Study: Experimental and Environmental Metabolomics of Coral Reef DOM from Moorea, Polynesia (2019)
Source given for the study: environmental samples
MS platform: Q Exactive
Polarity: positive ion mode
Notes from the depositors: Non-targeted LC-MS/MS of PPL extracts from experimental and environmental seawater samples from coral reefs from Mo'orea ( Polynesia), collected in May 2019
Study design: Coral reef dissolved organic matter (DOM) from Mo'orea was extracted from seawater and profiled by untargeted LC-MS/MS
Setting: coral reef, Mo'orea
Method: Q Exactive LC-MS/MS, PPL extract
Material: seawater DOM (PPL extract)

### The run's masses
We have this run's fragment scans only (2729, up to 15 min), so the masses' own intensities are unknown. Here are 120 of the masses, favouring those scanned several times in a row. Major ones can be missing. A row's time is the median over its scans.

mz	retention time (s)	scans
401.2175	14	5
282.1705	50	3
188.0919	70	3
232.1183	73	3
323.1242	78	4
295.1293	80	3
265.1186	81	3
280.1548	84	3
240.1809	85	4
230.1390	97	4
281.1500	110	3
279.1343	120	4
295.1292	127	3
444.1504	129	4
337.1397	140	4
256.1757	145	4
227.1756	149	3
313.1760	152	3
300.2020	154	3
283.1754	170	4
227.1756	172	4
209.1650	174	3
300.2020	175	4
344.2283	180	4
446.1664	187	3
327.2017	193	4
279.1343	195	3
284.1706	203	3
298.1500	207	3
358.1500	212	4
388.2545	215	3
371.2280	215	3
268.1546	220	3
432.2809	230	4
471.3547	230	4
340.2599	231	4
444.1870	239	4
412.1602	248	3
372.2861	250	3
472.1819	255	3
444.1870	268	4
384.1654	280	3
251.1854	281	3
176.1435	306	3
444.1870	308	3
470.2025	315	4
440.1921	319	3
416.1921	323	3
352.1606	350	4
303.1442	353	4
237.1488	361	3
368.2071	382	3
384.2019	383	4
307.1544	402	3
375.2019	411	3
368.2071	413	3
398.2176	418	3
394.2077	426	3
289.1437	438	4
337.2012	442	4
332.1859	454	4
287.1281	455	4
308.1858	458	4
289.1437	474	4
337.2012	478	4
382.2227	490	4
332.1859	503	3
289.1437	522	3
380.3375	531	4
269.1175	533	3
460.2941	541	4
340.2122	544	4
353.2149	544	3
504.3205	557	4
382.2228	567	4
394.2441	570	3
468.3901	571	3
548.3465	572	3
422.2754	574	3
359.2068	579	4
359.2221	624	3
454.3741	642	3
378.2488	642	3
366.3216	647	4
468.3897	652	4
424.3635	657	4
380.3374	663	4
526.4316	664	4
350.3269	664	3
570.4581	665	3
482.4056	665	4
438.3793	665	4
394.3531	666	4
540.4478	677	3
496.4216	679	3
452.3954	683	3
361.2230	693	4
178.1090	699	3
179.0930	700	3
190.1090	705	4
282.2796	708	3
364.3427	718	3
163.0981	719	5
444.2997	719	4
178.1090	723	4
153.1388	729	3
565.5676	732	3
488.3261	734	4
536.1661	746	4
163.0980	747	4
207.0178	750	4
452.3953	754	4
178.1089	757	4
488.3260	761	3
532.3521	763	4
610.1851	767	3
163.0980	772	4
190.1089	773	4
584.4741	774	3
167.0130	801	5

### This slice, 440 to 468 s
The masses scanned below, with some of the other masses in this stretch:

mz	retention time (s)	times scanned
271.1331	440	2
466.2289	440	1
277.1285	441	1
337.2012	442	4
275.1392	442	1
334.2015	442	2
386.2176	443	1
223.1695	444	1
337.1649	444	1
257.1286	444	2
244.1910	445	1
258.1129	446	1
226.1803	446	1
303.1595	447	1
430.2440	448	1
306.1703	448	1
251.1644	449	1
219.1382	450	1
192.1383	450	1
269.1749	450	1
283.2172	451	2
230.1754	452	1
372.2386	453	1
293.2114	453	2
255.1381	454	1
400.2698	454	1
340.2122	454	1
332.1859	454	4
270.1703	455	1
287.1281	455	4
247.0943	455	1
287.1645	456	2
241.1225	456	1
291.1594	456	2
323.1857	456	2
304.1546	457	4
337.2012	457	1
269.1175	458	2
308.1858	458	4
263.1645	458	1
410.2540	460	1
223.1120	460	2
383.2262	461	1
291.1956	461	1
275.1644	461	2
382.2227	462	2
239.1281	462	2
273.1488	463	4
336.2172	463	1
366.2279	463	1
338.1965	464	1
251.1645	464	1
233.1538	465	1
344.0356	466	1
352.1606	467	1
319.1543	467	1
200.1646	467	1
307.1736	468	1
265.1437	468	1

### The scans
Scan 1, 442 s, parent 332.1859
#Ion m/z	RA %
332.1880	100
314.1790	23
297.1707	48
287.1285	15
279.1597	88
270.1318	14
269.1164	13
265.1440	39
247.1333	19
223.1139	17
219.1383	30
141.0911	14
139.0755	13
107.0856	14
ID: Composition C19H26NO4+; not identified further.
Peak assignments: 107.0856 C8H11+; 139.0755 C8H11O2+; 141.0911 C8H13O2+; 219.1383 C14H19O2+; 247.1333 C15H19O3+ (C4H7NO lost); 265.1440 C15H21O4+ (C4H5N lost); 279.1597 C16H23O4+ (C3H3N lost); 287.1285 C17H19O4+ (C2H7N lost); 332.1880 precursor

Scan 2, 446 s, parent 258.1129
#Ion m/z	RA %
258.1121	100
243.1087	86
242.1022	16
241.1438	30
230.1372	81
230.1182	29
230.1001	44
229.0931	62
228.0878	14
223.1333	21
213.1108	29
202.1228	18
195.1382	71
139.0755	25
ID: Ion formula probably C15H16NO3+. Another ion of the same compound would help confirm this. Some main peaks are unassigned, so the spectrum may be mixed.

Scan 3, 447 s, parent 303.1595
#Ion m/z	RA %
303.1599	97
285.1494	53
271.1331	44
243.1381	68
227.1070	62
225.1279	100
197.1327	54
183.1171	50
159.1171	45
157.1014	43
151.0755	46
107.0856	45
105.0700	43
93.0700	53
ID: Composition C18H23O4+; not identified further.
Peak assignments: 93.0700 C7H9+; 105.0700 C8H9+; 107.0856 C8H11+; 151.0755 C9H11O2+; 157.1014 C12H13+; 159.1171 C12H15+; 183.1171 C14H15+; 197.1327 C15H17+; 225.1279 C16H17O+ (C2H6O3 lost); 227.1070 C15H15O2+ (C3H8O2 lost); 243.1381 C16H19O2+ (C2H4O2 lost); 271.1331 C17H19O3+ (CH4O lost); 285.1494 C18H21O3+ (H2O lost); 303.1599 precursor

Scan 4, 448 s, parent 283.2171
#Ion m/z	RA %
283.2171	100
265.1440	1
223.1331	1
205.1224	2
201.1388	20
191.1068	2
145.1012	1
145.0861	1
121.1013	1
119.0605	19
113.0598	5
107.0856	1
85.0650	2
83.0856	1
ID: Ion C19H27N2+, likely [M+H]+ of C19H26N2; structure open.
Peak assignments: 83.0856 C6H11+; 107.0856 C8H11+; 119.0605 C7H7N2+; 121.1013 C9H13+; 145.1012 C11H13+; 201.1388 C13H17N2+ (C6H10 lost); 283.2171 precursor

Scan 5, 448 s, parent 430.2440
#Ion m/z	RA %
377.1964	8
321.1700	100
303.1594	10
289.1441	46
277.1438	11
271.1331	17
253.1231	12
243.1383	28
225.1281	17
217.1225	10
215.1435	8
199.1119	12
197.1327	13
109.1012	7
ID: Ion C21H36NO8+, likely [M+NH4]+ of C21H32O8; structure open.
Peak assignments: 109.1012 C8H13+; 197.1327 C15H17+; 199.1119 C14H15O+; 215.1435 C15H19O+; 217.1225 C14H17O2+; 225.1281 C16H17O+; 303.1594 C18H23O4+; 321.1700 C18H25O5+; 377.1964 C21H29O6+ (2 H2O + NH3 lost)

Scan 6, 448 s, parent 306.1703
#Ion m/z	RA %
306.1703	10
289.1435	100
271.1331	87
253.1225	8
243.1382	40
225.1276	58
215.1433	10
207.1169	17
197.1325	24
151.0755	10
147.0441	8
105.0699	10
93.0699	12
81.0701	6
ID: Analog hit: 11a-Hydroxy-4,4,9-trimethyl-9-vinyl-1,2,3,4,9,10,11,11a-octahydrodibenzo[c,e]oxepine-5,7-dione | C=CC1(C)C=C2C(=O)OC(=O)C3=C(CCCC3(C)C)C2(O)CC1 | [M+NH4]+ | delta -28.0313 | -C2H4. (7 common, 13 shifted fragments) Likely C17H20O4, observed as [M+NH4]+. The link is tentative.
Peak assignments: 93.0699 C7H9+; 105.0699 C8H9+; 197.1325 C15H17+; 207.1169 C16H15+; 225.1276 C16H17O+; 243.1382 C16H19O2+ (CH5NO2 lost); 253.1225 C17H17O2+ (2 H2O + NH3 lost); 271.1331 C17H19O3+ (H2O + NH3 lost); 289.1435 C17H21O4+ (NH3 lost); 306.1703 precursor

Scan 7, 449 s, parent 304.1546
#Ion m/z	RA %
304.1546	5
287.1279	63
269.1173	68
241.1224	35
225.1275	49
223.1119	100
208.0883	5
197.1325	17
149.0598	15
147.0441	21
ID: Ion C17H22NO4+, likely [M+NH4]+ of C17H18O4; structure open.
Peak assignments: 147.0441 C9H7O2+; 149.0598 C9H9O2+; 197.1325 C15H17+; 223.1119 C16H15O+; 225.1275 C16H17O+ (CH5NO3 lost); 241.1224 C16H17O2+ (CH5NO2 lost); 269.1173 C17H17O3+ (H2O + NH3 lost); 287.1279 C17H19O4+ (NH3 lost); 304.1546 precursor

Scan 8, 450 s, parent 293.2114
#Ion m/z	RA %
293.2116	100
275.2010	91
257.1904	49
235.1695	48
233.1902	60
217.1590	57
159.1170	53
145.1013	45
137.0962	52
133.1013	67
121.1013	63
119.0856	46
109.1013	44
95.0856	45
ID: Composition C18H29O3+; not identified further.
Peak assignments: 95.0856 C7H11+; 109.1013 C8H13+; 119.0856 C9H11+; 121.1013 C9H13+; 133.1013 C10H13+; 137.0962 C9H13O+; 145.1013 C11H13+; 159.1170 C12H15+; 217.1590 C15H21O+ (C3H8O2 lost); 233.1902 C16H25O+ (C2H4O2 lost); 235.1695 C15H23O2+ (C3H6O lost); 257.1904 C18H25O+ (2 H2O lost); 275.2010 C18H27O2+ (H2O lost); 293.2116 precursor

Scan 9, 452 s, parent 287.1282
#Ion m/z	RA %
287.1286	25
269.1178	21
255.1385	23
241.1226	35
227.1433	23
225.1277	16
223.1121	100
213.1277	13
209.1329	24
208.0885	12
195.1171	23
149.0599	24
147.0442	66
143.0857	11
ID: Composition C17H19O4+; not identified further.
Peak assignments: 143.0857 C11H11+; 147.0442 C9H7O2+; 149.0599 C9H9O2+; 195.1171 C15H15+ (C2H4O4 lost); 208.0885 C15H12O+•; 209.1329 C16H17+ (CH2O4 lost); 213.1277 C15H17O+ (C2H2O3 lost); 223.1121 C16H15O+ (CH2O2 + H2O lost); 225.1277 C16H17O+ (CH2O3 lost); 241.1226 C16H17O2+ (CH2O2 lost); 269.1178 C17H17O3+ (H2O lost); 287.1286 precursor

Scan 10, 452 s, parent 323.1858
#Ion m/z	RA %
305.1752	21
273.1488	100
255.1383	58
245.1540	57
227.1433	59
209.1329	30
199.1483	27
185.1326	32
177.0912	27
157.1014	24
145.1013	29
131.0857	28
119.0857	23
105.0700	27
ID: Ion C18H27O5+, likely [M+H]+ of C18H26O5; structure open.
Peak assignments: 105.0700 C8H9+; 119.0857 C9H11+; 131.0857 C10H11+; 145.1013 C11H13+; 157.1014 C12H13+; 177.0912 C11H13O2+; 185.1326 C14H17+; 199.1483 C15H19+; 209.1329 C16H17+; 227.1433 C16H19O+; 245.1540 C16H21O2+ (C2H6O3 lost); 255.1383 C17H19O2+; 273.1488 C17H21O3+; 305.1752 C18H25O4+ (H2O lost)

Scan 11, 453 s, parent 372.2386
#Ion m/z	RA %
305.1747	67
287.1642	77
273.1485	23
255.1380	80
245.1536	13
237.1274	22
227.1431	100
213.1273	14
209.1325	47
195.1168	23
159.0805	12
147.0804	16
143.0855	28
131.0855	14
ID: Ion C19H34NO6+, likely [M+NH4]+ of C19H30O6; structure open.
Peak assignments: 131.0855 C10H11+; 143.0855 C11H11+; 147.0804 C10H11O+; 159.0805 C11H11O+; 195.1168 C15H15+; 209.1325 C16H17+; 227.1431 C16H19O+; 245.1536 C16H21O2+; 255.1380 C17H19O2+; 273.1485 C17H21O3+; 287.1642 C18H23O3+; 305.1747 C18H25O4+

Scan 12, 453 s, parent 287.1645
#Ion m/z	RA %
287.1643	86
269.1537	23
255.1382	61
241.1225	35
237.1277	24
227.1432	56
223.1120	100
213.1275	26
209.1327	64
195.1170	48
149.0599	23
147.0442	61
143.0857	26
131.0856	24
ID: Composition C18H23O3+; not identified further.
Peak assignments: 131.0856 C10H11+; 143.0857 C11H11+; 147.0442 C9H7O2+; 149.0599 C9H9O2+; 195.1170 C15H15+ (C3H8O3 lost); 209.1327 C16H17+ (C2H6O3 lost); 213.1275 C15H17O+ (C3H6O2 lost); 223.1120 C16H15O+; 227.1432 C16H19O+ (C2H4O2 lost); 237.1277 C17H17O+; 241.1225 C16H17O2+ (C2H6O lost); 255.1382 C17H19O2+ (CH4O lost); 269.1537 C18H21O2+ (H2O lost); 287.1643 precursor

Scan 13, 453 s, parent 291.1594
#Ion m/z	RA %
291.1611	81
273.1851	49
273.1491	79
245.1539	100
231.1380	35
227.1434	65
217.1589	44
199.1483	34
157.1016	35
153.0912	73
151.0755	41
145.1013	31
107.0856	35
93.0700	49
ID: Composition C17H23O4+; not identified further.
Peak assignments: 93.0700 C7H9+; 107.0856 C8H11+; 145.1013 C11H13+; 151.0755 C9H11O2+; 153.0912 C9H13O2+; 157.1016 C12H13+; 199.1483 C15H19+ (C2H4O4 lost); 217.1589 C15H21O+ (C2H2O3 lost); 227.1434 C16H19O+ (CH2O2 + H2O lost); 231.1380 C15H19O2+ (C2H4O2 lost); 245.1539 C16H21O2+ (CH2O2 lost); 273.1491 C17H21O3+ (H2O lost); 291.1611 precursor

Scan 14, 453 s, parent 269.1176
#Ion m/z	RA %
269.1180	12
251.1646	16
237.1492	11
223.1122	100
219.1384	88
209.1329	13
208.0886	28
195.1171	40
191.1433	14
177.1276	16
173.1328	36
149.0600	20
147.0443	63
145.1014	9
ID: Composition C17H17O3+; not identified further.
Peak assignments: 145.1014 C11H13+; 147.0443 C9H7O2+; 149.0600 C9H9O2+; 195.1171 C15H15+ (C2H2O3 lost); 208.0886 C15H12O+•; 223.1122 C16H15O+ (CH2O2 lost); 269.1180 precursor

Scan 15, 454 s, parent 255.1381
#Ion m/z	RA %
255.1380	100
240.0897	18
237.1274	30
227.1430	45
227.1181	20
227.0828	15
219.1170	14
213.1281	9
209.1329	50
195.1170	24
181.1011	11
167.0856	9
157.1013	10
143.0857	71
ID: Composition C17H19O2+; not identified further.
Peak assignments: 143.0857 C11H11+; 157.1013 C12H13+ (C5H6O2 lost); 167.0856 C13H11+ (C4H8O2 lost); 181.1011 C14H13+ (C3H6O2 lost); 195.1170 C15H15+ (C2H4O2 lost); 209.1329 C16H17+ (CH2O2 lost); 213.1281 C15H17O+ (C2H2O lost); 219.1170 C17H15+ (2 H2O lost); 227.1430 C16H19O+ (CO lost); 237.1274 C17H17O+ (H2O lost); 255.1380 precursor

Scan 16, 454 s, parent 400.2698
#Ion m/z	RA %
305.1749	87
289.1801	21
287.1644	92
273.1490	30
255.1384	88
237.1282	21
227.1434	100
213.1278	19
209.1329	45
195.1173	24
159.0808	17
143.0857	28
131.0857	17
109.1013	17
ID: Ion C21H38NO6+, likely [M+NH4]+ of C21H34O6; structure open.
Peak assignments: 109.1013 C8H13+; 131.0857 C10H11+; 143.0857 C11H11+; 159.0808 C11H11O+; 195.1173 C15H15+; 209.1329 C16H17+; 213.1278 C15H17O+; 287.1644 C18H23O3+; 289.1801 C18H25O3+; 305.1749 C18H25O4+

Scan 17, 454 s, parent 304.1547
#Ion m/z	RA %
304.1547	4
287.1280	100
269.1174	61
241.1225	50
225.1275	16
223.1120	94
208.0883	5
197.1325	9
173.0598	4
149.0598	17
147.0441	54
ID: Ion C17H22NO4+, likely [M+NH4]+ of C17H18O4; structure open.
Peak assignments: 147.0441 C9H7O2+; 149.0598 C9H9O2+; 173.0598 C11H9O2+; 197.1325 C15H17+; 223.1120 C16H15O+; 225.1275 C16H17O+ (CH5NO3 lost); 241.1225 C16H17O2+ (CH5NO2 lost); 269.1174 C17H17O3+ (H2O + NH3 lost); 287.1280 C17H19O4+ (NH3 lost); 304.1547 precursor

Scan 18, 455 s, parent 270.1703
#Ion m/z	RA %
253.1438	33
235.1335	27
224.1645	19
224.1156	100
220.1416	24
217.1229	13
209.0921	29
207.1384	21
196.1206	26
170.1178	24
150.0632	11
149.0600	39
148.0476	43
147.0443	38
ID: Composition C14H24NO4+; not identified further. Some main peaks are unassigned, so the spectrum may be mixed.

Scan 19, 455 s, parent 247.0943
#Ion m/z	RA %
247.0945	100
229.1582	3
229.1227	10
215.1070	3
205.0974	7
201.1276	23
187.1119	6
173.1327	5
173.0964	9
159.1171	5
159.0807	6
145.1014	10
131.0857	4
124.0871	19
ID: Ion C12H16NaO4+, likely [M+Na]+ of C12H16O4; structure open.

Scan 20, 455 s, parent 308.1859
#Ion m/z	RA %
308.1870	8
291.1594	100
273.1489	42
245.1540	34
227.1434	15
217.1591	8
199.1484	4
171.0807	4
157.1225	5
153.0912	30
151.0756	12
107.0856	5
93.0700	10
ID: Ion C17H26NO4+, likely [M+NH4]+ of C17H22O4; structure open.
Peak assignments: 93.0700 C7H9+; 107.0856 C8H11+; 151.0756 C9H11O2+; 153.0912 C9H13O2+; 157.1225 C9H17O2+; 199.1484 C15H19+; 217.1591 C15H21O+ (C2H5NO3 lost); 227.1434 C16H19O+; 245.1540 C16H21O2+ (CH5NO2 lost); 273.1489 C17H21O3+ (H2O + NH3 lost); 291.1594 C17H23O4+ (NH3 lost); 308.1870 precursor

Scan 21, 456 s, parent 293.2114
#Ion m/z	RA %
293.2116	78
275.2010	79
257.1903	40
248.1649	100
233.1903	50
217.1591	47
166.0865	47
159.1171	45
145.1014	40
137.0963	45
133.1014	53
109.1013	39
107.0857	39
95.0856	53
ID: Composition C18H29O3+; not identified further.
Peak assignments: 95.0856 C7H11+; 107.0857 C8H11+; 109.1013 C8H13+; 133.1014 C10H13+; 137.0963 C9H13O+; 145.1014 C11H13+; 159.1171 C12H15+; 217.1591 C15H21O+ (C3H8O2 lost); 233.1903 C16H25O+ (C2H4O2 lost); 257.1903 C18H25O+ (2 H2O lost); 275.2010 C18H27O2+ (H2O lost); 293.2116 precursor

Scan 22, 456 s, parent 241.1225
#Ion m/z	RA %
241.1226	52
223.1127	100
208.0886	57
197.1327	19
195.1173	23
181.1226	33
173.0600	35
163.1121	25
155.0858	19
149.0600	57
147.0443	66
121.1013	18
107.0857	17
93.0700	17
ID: Composition C16H17O2+; not identified further.
Peak assignments: 93.0700 C7H9+; 107.0857 C8H11+; 121.1013 C9H13+; 147.0443 C9H7O2+ (C7H10 lost); 149.0600 C9H9O2+ (C7H8 lost); 155.0858 C12H11+ (C4H6O2 lost); 173.0600 C11H9O2+ (C5H8 lost); 195.1173 C15H15+ (CH2O2 lost); 197.1327 C15H17+ (CO2 lost); 208.0886 C15H12O+•; 223.1127 C16H15O+ (H2O lost); 241.1226 precursor

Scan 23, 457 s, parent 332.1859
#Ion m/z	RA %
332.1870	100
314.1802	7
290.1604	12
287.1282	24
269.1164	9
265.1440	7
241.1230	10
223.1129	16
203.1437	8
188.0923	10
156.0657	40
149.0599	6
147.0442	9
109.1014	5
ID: Composition C19H26NO4+; not identified further.
Peak assignments: 109.1014 C8H13+; 147.0442 C9H7O2+; 149.0599 C9H9O2+; 156.0657 C7H10NO3+; 188.0923 C8H14NO4+; 203.1437 C14H19O+; 223.1129 C16H15O+; 241.1230 C16H17O2+ (C3H9NO2 lost); 265.1440 C15H21O4+ (C4H5N lost); 287.1282 C17H19O4+ (C2H7N lost); 332.1870 precursor

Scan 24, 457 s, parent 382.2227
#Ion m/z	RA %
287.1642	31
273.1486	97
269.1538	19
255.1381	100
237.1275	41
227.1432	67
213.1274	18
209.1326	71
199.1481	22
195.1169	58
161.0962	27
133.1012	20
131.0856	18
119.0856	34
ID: Ion C20H32NO6+, likely [M+NH4]+ of C20H28O6; structure open.
Peak assignments: 119.0856 C9H11+; 131.0856 C10H11+; 133.1012 C10H13+; 161.0962 C11H13O+; 195.1169 C15H15+; 199.1481 C15H19+; 209.1326 C16H17+; 237.1275 C17H17O+; 255.1381 C17H19O2+; 269.1538 C18H21O2+; 273.1486 C17H21O3+; 287.1642 C18H23O3+

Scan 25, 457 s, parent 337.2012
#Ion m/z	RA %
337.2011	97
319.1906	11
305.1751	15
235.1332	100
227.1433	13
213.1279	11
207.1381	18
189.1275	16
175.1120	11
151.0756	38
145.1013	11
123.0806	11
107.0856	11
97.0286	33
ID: Composition C19H29O5+; not identified further.
Peak assignments: 97.0286 C5H5O2+; 107.0856 C8H11+; 123.0806 C8H11O+; 145.1013 C11H13+; 151.0756 C9H11O2+; 175.1120 C12H15O+; 189.1275 C13H17O+; 207.1381 C13H19O2+; 227.1433 C16H19O+; 235.1332 C14H19O3+; 305.1751 C18H25O4+ (CH4O lost); 319.1906 C19H27O4+ (H2O lost); 337.2011 precursor

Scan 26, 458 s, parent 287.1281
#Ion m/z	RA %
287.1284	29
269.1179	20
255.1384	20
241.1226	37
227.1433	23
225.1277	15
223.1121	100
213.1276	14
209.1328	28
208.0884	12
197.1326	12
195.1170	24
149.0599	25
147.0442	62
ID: Composition C17H19O4+; not identified further.
Peak assignments: 147.0442 C9H7O2+; 149.0599 C9H9O2+; 195.1170 C15H15+ (C2H4O4 lost); 197.1326 C15H17+ (C2H2O4 lost); 208.0884 C15H12O+•; 209.1328 C16H17+ (CH2O4 lost); 213.1276 C15H17O+ (C2H2O3 lost); 223.1121 C16H15O+ (CH2O2 + H2O lost); 225.1277 C16H17O+ (CH2O3 lost); 241.1226 C16H17O2+ (CH2O2 lost); 269.1179 C17H17O3+ (H2O lost); 287.1284 precursor

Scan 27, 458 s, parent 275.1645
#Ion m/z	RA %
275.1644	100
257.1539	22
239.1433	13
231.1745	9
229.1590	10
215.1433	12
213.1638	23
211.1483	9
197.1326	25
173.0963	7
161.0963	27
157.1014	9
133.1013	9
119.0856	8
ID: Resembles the [M+H]+ spectrum of Damsin (C=C1C(=O)OC2C1CCC(C)C1CCC(=O)C12C, m/z 249.1485); the precursor differs by +C2H2. (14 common, 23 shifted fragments) So [M+H]+ of C17H22O3. The scaffold is a hypothesis.
Peak assignments: 119.0856 C9H11+; 133.1013 C10H13+; 157.1014 C12H13+; 161.0963 C11H13O+; 173.0963 C12H13O+; 197.1326 C15H17+ (C2H6O3 lost); 211.1483 C16H19+ (CH2O2 + H2O lost); 213.1638 C16H21+ (CH2O3 lost); 215.1433 C15H19O+ (C2H4O2 lost); 229.1590 C16H21O+ (CH2O2 lost); 239.1433 C17H19O+ (2 H2O lost); 257.1539 C17H21O2+ (H2O lost); 275.1644 precursor

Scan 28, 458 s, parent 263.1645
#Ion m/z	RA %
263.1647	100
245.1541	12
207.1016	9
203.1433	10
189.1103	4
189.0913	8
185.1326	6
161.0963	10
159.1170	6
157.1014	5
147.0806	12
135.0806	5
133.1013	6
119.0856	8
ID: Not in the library, but it fragments like parthenolide (C=C1C(=O)OC2C1CCC(C)=CCCC1(C)OC21) offset by +14.0157 = +CH2. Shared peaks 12, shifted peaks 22. Likely C16H22O3, observed as [M+H]+. Treat the relationship as a lead only.
Peak assignments: 119.0856 C9H11+; 133.1013 C10H13+; 135.0806 C9H11O+; 147.0806 C10H11O+; 157.1014 C12H13+; 159.1170 C12H15+; 161.0963 C11H13O+; 185.1326 C14H17+ (C2H6O3 lost); 189.0913 C12H13O2+ (C4H10O lost); 203.1433 C14H19O+ (C2H4O2 lost); 245.1541 C16H21O2+ (H2O lost); 263.1647 precursor

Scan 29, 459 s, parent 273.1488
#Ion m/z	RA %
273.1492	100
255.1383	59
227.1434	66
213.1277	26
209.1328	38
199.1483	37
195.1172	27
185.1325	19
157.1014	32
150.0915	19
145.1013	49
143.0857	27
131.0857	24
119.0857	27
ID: Level 3: related to the [M+H-2H2O]+ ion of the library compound, C=C1C(=O)OC2C1CCC(C)C(CCC(=O)O)C2(C)O, with +C2H2 (+26.0157 Da). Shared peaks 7, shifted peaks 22. Ion formula C17H21O3+. The scaffold is a hypothesis.
Peak assignments: 119.0857 C9H11+; 131.0857 C10H11+; 143.0857 C11H11+; 145.1013 C11H13+; 157.1014 C12H13+; 185.1325 C14H17+ (C3H4O3 lost); 195.1172 C15H15+ (C2H6O3 lost); 199.1483 C15H19+ (C2H2O3 lost); 209.1328 C16H17+ (CH2O2 + H2O lost); 213.1277 C15H17O+ (C2H4O2 lost); 227.1434 C16H19O+ (CH2O2 lost); 255.1383 C17H19O2+ (H2O lost); 273.1492 precursor

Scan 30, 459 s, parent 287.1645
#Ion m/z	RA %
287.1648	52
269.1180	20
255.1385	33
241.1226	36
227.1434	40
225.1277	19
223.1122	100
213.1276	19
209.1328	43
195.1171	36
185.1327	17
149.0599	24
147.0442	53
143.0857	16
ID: Composition C18H23O3+; not identified further.
Peak assignments: 143.0857 C11H11+; 147.0442 C9H7O2+; 149.0599 C9H9O2+; 185.1327 C14H17+; 195.1171 C15H15+ (C3H8O3 lost); 209.1328 C16H17+ (C2H6O3 lost); 213.1276 C15H17O+ (C3H6O2 lost); 223.1122 C16H15O+; 225.1277 C16H17O+ (C2H6O2 lost); 227.1434 C16H19O+ (C2H4O2 lost); 241.1226 C16H17O2+ (C2H6O lost); 255.1385 C17H19O2+ (CH4O lost); 287.1648 precursor

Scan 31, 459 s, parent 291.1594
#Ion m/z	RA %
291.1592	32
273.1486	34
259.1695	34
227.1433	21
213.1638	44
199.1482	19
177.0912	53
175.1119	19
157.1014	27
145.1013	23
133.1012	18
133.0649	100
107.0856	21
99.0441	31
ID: Composition C17H23O4+; not identified further.
Peak assignments: 99.0441 C5H7O2+; 107.0856 C8H11+; 133.0649 C9H9O+; 133.1012 C10H13+; 145.1013 C11H13+; 157.1014 C12H13+; 175.1119 C12H15O+; 177.0912 C11H13O2+; 199.1482 C15H19+ (C2H4O4 lost); 213.1638 C16H21+ (CH2O4 lost); 227.1433 C16H19O+ (CH2O2 + H2O lost); 273.1486 C17H21O3+ (H2O lost); 291.1592 precursor

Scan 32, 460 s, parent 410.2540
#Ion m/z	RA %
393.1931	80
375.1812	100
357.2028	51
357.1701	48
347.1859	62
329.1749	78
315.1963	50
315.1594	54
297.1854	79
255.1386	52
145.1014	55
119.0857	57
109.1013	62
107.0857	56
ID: Ion C22H36NO6+, likely [M+NH4]+ of C22H32O6; structure open.
Peak assignments: 107.0857 C8H11+; 109.1013 C8H13+; 119.0857 C9H11+; 145.1014 C11H13+; 297.1854 C20H25O2+; 315.1594 C19H23O4+; 315.1963 C20H27O3+; 329.1749 C20H25O4+; 347.1859 C20H27O5+

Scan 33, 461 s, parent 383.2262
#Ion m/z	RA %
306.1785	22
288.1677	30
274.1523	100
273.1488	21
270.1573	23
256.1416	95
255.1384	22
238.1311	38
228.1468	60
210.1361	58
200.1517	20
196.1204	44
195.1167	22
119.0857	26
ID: Ion formula probably C20H32NO6+. What was isolated is the M+1 isotope of that ion.

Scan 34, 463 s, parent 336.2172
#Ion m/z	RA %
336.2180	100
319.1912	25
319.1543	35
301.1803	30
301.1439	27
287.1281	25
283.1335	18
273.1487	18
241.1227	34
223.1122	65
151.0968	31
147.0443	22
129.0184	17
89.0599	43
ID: Ion C19H30NO4+, likely [M+NH4]+ of C19H26O4; structure open.
Peak assignments: 129.0184 C5H5O4+; 147.0443 C9H7O2+; 151.0968 C6H15O4+; 223.1122 C16H15O+; 241.1227 C16H17O2+; 273.1487 C17H21O3+; 301.1803 C19H25O3+ (H2O + NH3 lost); 319.1912 C19H27O4+ (NH3 lost); 336.2180 precursor

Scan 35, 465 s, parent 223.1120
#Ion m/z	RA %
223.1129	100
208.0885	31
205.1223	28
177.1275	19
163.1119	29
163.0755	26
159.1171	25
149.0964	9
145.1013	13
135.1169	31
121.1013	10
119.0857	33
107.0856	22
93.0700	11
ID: Composition C16H15O+; not identified further.

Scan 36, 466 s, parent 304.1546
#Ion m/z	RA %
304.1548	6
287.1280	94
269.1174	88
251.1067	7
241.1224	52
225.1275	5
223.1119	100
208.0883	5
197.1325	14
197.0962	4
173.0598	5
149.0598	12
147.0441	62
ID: Ion C17H22NO4+, likely [M+NH4]+ of C17H18O4; structure open.
Peak assignments: 147.0441 C9H7O2+; 149.0598 C9H9O2+; 173.0598 C11H9O2+; 197.0962 C14H13O+; 197.1325 C15H17+; 223.1119 C16H15O+; 225.1275 C16H17O+ (CH5NO3 lost); 241.1224 C16H17O2+ (CH5NO2 lost); 251.1067 C17H15O2+ (2 H2O + NH3 lost); 269.1174 C17H17O3+ (H2O + NH3 lost); 287.1280 C17H19O4+ (NH3 lost); 304.1548 precursor

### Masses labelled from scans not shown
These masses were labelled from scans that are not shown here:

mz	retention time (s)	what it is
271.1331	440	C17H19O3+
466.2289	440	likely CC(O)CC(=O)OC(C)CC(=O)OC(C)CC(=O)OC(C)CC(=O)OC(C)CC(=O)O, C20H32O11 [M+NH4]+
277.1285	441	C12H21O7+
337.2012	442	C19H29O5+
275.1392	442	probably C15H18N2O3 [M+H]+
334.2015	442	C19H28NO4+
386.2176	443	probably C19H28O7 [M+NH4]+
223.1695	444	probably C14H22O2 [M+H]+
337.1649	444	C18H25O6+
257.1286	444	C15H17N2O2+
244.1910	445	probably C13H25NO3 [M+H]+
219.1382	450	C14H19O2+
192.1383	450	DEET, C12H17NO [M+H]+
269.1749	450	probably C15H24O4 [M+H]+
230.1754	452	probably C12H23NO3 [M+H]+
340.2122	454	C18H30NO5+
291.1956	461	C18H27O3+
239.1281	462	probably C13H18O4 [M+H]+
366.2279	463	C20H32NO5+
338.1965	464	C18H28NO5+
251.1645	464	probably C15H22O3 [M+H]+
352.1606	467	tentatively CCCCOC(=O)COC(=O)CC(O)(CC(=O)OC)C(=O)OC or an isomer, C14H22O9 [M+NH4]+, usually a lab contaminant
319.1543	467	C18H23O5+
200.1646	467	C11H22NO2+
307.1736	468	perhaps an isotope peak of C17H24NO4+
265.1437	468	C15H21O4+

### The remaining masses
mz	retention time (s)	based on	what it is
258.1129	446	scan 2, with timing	probably [M+H-NH3]+ of the molecule that gives 275.1392 (C15H18N2O3)
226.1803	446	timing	probably [M+H-H2O]+ of the molecule that gives 244.1910 (C13H25NO3)
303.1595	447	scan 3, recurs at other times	C18H23O4+ (perhaps background, or a peak's tail)
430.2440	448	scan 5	probably C21H32O8 [M+NH4]+
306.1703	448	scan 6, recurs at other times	probably C17H20O4 [M+NH4]+ (perhaps background, or a peak's tail)
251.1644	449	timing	probably [M+H-H2O]+ of the molecule that gives 269.1749 (C15H24O4)
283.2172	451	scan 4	probably C19H26N2 [M+H]+
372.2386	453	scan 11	probably C19H30O6 [M+NH4]+
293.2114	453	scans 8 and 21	C18H29O3+
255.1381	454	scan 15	C17H19O2+
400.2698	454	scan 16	probably C21H34O6 [M+NH4]+
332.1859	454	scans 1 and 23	C19H26NO4+
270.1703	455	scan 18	probably C14H24NO4+ (the spectrum may be mixed)
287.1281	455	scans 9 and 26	C17H19O4+
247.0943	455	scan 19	probably C12H16O4 [M+Na]+
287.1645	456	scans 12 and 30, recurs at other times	C18H23O3+ (perhaps background, or a peak's tail)
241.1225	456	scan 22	C16H17O2+
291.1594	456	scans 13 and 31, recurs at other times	C17H23O4+ (perhaps background, or a peak's tail)
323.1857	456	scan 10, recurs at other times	probably C18H26O5 [M+H]+ (perhaps background, or a peak's tail)
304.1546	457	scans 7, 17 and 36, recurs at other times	probably C17H18O4 [M+NH4]+ (perhaps background, or a peak's tail)
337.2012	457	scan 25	C19H29O5+
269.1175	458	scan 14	C17H17O3+
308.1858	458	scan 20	probably C17H22O4 [M+NH4]+
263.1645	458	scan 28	probably C16H22O3 [M+H]+
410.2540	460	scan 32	probably C22H32O6 [M+NH4]+
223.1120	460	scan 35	probably C16H15O+
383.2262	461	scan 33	perhaps an isotope peak of C20H32NO6+
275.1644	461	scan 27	probably C17H22O3 [M+H]+
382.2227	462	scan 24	probably C20H28O6 [M+NH4]+
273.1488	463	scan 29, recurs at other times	C17H21O3+ (perhaps background, or a peak's tail)
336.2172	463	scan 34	probably C19H26O4 [M+NH4]+
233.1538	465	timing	probably [M+H-H2O]+ of the molecule that gives 251.1645 (C15H22O3)
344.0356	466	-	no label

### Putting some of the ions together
- At 442 s, 2 masses probably come from one molecule, C15H18N2O3: 275.1392 [M+H]+ and 258.1129 [M+H-NH3]+.
- At 445 s, 2 masses probably come from one molecule, C13H25NO3: 244.1910 [M+H]+ and 226.1803 [M+H-H2O]+.
- At 450 s, 2 masses probably come from one molecule, C15H24O4: 269.1749 [M+H]+ and 251.1644 [M+H-H2O]+.
- At 464 s, 2 masses probably come from one molecule, C15H22O3: 251.1645 [M+H]+ and 233.1538 [M+H-H2O]+.